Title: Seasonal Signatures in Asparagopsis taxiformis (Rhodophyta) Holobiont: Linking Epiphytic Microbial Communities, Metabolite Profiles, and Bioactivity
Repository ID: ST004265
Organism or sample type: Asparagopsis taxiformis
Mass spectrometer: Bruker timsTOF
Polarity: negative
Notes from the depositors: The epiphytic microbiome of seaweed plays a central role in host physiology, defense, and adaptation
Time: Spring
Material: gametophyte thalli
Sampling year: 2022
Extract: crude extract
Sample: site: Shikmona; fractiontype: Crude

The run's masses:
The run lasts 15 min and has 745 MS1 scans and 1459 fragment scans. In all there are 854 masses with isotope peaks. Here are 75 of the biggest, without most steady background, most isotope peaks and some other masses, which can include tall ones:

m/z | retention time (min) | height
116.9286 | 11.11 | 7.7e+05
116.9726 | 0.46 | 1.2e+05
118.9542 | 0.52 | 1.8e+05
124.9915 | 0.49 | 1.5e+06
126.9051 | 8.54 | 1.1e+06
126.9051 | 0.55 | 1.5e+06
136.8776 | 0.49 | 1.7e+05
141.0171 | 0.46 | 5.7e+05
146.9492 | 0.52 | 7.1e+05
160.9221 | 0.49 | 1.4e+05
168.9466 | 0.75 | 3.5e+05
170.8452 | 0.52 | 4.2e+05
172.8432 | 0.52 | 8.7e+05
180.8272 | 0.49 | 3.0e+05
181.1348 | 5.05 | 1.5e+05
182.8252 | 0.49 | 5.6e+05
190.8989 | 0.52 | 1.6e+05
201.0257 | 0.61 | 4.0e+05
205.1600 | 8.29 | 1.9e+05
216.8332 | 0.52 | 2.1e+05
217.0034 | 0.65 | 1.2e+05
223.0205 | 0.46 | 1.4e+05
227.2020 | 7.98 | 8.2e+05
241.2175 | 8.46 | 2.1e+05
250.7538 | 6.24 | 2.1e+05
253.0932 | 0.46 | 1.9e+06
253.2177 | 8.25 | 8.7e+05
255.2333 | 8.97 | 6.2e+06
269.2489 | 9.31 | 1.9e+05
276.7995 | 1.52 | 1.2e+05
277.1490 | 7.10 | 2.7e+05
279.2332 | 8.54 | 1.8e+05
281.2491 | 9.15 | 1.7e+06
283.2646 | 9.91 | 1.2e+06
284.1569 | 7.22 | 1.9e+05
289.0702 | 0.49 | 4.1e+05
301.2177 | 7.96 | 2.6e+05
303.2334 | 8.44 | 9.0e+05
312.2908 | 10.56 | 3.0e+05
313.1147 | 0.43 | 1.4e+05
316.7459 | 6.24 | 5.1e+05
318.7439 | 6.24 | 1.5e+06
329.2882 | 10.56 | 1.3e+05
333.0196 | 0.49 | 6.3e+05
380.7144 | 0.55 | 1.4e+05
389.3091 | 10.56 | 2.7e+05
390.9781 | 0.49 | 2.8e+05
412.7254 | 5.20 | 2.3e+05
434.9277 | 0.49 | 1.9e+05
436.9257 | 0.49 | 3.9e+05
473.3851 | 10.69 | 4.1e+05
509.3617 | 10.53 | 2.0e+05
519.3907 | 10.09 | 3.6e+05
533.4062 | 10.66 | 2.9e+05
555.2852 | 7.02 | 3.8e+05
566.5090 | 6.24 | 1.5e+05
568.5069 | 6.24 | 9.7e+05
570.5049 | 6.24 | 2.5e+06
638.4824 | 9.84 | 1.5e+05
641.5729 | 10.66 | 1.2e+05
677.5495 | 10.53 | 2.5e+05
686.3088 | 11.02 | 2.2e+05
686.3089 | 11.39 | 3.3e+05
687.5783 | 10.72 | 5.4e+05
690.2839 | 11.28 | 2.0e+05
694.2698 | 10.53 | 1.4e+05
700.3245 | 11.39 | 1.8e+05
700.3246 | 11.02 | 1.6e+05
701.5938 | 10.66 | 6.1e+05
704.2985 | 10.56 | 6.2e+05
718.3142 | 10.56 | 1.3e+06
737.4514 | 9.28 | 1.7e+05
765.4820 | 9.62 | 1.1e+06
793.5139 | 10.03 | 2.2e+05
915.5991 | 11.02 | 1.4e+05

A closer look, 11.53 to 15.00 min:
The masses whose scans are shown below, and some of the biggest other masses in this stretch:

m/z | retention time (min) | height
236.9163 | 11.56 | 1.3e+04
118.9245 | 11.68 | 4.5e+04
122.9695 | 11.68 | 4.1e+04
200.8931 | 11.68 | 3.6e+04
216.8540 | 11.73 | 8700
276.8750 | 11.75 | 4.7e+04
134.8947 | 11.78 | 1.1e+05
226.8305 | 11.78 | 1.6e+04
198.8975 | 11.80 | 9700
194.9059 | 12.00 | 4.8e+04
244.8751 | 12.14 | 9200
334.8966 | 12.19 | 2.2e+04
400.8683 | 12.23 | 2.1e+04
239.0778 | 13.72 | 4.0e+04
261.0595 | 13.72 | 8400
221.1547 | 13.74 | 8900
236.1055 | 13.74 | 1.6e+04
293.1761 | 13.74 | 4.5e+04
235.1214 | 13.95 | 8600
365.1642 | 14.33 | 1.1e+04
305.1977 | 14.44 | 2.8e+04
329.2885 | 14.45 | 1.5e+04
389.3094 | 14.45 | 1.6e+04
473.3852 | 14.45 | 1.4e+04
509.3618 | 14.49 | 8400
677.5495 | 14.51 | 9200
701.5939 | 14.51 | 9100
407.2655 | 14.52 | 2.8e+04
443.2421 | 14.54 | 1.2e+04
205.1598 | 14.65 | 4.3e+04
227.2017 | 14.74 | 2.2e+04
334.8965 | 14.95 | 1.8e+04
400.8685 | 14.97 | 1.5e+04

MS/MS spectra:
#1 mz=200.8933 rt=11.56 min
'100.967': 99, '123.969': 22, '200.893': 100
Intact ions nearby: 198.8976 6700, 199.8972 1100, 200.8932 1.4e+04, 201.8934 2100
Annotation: Likely inorganic or metal-containing ion. A better scan would help confirm this. Estimated probability 0.78.

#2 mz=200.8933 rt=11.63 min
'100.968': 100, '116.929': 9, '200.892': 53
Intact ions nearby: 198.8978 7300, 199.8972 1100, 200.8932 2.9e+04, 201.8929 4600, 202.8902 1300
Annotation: Likely inorganic or metal-containing ion. A better scan would help confirm this. Estimated probability 0.78.

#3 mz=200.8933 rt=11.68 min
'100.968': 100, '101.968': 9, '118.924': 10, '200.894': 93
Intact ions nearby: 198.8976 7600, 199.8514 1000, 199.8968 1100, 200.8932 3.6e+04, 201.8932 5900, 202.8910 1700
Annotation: Likely inorganic or metal-containing ion. A better scan would help confirm this. Estimated probability 0.78.

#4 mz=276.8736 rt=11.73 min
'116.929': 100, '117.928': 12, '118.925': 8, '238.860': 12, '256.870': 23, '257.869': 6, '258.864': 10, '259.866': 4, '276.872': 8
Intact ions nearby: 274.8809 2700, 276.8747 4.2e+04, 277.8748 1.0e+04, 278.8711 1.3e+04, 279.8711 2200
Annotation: Likely inorganic or metal-containing ion. Estimated probability 0.80.

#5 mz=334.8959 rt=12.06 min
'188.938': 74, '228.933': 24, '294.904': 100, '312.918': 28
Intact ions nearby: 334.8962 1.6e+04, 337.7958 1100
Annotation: Likely inorganic or metal-containing ion. Estimated probability 0.80.

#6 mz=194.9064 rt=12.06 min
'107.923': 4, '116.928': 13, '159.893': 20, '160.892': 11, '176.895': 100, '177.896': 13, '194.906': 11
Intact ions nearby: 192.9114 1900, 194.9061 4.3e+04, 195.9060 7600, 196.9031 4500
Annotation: Likely inorganic or metal-containing ion. Estimated probability 0.80.

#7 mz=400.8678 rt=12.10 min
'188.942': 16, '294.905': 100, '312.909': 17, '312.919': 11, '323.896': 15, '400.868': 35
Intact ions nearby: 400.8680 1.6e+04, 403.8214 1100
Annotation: Likely inorganic or metal-containing ion. Estimated probability 0.80.

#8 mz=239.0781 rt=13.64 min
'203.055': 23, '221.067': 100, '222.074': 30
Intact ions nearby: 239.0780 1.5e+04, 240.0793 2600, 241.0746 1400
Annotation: C8H15O8-; most likely C8H16O8 as [M-H]-. No structure assigned. A better scan would help confirm this. Estimated probability 0.78.
Annotated peaks: 221.067 = C8H13O7- (H2O lost)

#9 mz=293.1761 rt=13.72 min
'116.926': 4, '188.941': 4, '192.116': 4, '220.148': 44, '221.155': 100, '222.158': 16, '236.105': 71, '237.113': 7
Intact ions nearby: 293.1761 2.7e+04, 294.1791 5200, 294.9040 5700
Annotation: [M-H]- of C17H26O4; a weak lead is CC(C)(C)C1=CC(O)(CCC(=O)O)C=C(C(C)(C)C)C1=O or something close to it. Estimated probability 0.51.
Annotated peaks: 237.113 = C13H17O4- (C4H8 lost) | 236.105 = C13H16O4-• | 221.155 = C14H21O2- (C3H4O2 lost)
Chance of each structure for C17H26O4 [M-H]-: CC(C)(C)C1=CC(O)(CCC(=O)O)C=C(C(C)(C)C)C1=O (0.34) | 2-(3,5-ditert-butyl-4-hydroxyphenoxy)propanoic acid, CC(Oc1cc(C(C)(C)C)c(O)c(C(C)(C)C)c1)C(=O)O (0.10) | other (0.56)

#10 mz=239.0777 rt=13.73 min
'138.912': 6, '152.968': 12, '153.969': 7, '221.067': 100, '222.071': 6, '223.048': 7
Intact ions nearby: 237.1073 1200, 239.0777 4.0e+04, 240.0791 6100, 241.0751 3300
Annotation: C8H15O8-; most likely C8H16O8 as [M-H]-. No structure assigned. A better scan would help confirm this. Estimated probability 0.78.
Annotated peaks: 221.067 = C8H13O7- (H2O lost)

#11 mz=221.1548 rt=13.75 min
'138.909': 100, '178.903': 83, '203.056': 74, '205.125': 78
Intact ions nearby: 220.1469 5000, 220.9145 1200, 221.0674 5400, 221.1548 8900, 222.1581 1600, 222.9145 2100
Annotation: Elutes with scan 9, whose fragments include this mass, so it may be a piece formed before the scan. Going by this scan only: Tentative composition C14H21O2-. Possibly formed in the source. Much of the strong signal is not assigned to this ion.

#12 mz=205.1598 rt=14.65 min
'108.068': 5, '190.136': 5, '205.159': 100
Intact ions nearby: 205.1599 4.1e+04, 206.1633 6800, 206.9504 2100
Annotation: Ion formula C14H21O-; adduct and structure open. A better scan would help confirm this. Estimated probability 0.97.
Annotated peaks: 205.159 = C14H21O- precursor | 190.136 = C13H18O-•
Chance of each structure for C14H22O [M-H]-: 2,4-di-tert-Butylphenol, CC(C)(C)c1ccc(O)c(C(C)(C)C)c1 (0.09) | 2,5-Di-tert-butylphenol, CC(C)(C)c1ccc(C(C)(C)C)c(O)c1 (0.06) | 2,6-Di-tert-butylphenol, CC(C)(C)c1cccc(C(C)(C)C)c1O (0.05) | 3,5-Di-tert-butylphenol, CC(C)(C)c1cc(O)cc(C(C)(C)C)c1 (0.04) | other (0.76)

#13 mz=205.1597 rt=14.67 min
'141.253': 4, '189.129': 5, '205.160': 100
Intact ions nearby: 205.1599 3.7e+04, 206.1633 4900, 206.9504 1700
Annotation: C14H21O-; most likely C14H22O as [M-H]-. No structure assigned. A better scan would help confirm this. Estimated probability 0.88.
Annotated peaks: 205.160 = C14H21O- precursor | 189.129 = C13H17O- (CH4 lost)
Chance of each structure for C14H22O [M-H]-: 2,4-di-tert-Butylphenol, CC(C)(C)c1ccc(O)c(C(C)(C)C)c1 (0.08) | 2,5-Di-tert-butylphenol, CC(C)(C)c1ccc(C(C)(C)C)c(O)c1 (0.04) | 2,6-Di-tert-butylphenol, CC(C)(C)c1cccc(C(C)(C)C)c1O (0.03) | other (0.85)

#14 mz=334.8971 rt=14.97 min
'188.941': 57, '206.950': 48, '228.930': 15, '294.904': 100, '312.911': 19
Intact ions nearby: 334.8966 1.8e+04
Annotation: Likely inorganic or metal-containing ion. Estimated probability 0.80.

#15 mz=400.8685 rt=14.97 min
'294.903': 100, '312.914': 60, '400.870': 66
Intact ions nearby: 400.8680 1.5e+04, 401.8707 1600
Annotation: Likely inorganic or metal-containing ion. A better scan would help confirm this. Estimated probability 0.78.

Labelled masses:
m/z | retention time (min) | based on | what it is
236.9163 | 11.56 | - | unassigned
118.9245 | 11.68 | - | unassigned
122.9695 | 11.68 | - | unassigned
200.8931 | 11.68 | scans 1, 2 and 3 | probably an inorganic or metal-containing ion
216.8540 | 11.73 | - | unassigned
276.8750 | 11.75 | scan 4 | probably an inorganic or metal-containing ion
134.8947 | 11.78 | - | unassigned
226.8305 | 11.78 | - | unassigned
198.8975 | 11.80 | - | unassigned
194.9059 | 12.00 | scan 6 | probably an inorganic or metal-containing ion
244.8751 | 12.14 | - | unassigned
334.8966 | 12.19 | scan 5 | probably an inorganic or metal-containing ion
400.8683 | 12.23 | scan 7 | probably an inorganic or metal-containing ion
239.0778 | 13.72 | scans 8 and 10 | probably C8H16O8 [M-H]-
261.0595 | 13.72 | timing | probably [M+Na-2H]- of the molecule that gives 239.0778 (C8H16O8)
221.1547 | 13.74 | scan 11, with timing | C14H21O2-, probably an in-source fragment of the molecule that gives 293.1761 (tentatively CC(C)(C)C1=CC(O)(CCC(=O)O)C=C(C(C)(C)C)C1=O or an isomer), usually a lab contaminant
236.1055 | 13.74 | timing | probably an in-source fragment of the molecule that gives 293.1761 (tentatively CC(C)(C)C1=CC(O)(CCC(=O)O)C=C(C(C)(C)C)C1=O or an isomer), usually a lab contaminant
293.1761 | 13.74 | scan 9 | tentatively CC(C)(C)C1=CC(O)(CCC(=O)O)C=C(C(C)(C)C)C1=O or an isomer, C17H26O4 [M-H]-, usually a lab contaminant
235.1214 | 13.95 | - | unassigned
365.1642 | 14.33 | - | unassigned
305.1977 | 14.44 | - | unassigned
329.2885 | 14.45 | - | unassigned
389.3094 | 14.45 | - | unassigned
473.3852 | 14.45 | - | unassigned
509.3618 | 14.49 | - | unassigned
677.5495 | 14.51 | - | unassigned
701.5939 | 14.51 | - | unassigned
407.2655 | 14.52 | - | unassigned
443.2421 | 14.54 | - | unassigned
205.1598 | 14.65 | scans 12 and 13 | probably C14H22O [M-H]-
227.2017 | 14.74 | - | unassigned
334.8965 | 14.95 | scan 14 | probably an inorganic or metal-containing ion
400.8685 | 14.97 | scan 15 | probably an inorganic or metal-containing ion

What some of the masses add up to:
- At 13.72 min, 2 masses probably come from one molecule, C8H16O8: 239.0778 [M-H]- and 261.0595 [M+Na-2H]-.
- At 13.74 min, 3 masses probably come from one molecule, tentatively CC(C)(C)C1=CC(O)(CCC(=O)O)C=C(C(C)(C)C)C1=O or an isomer (C17H26O4), usually a lab contaminant: 293.1761 [M-H]-, 221.1547 fragment and 236.1055 fragment.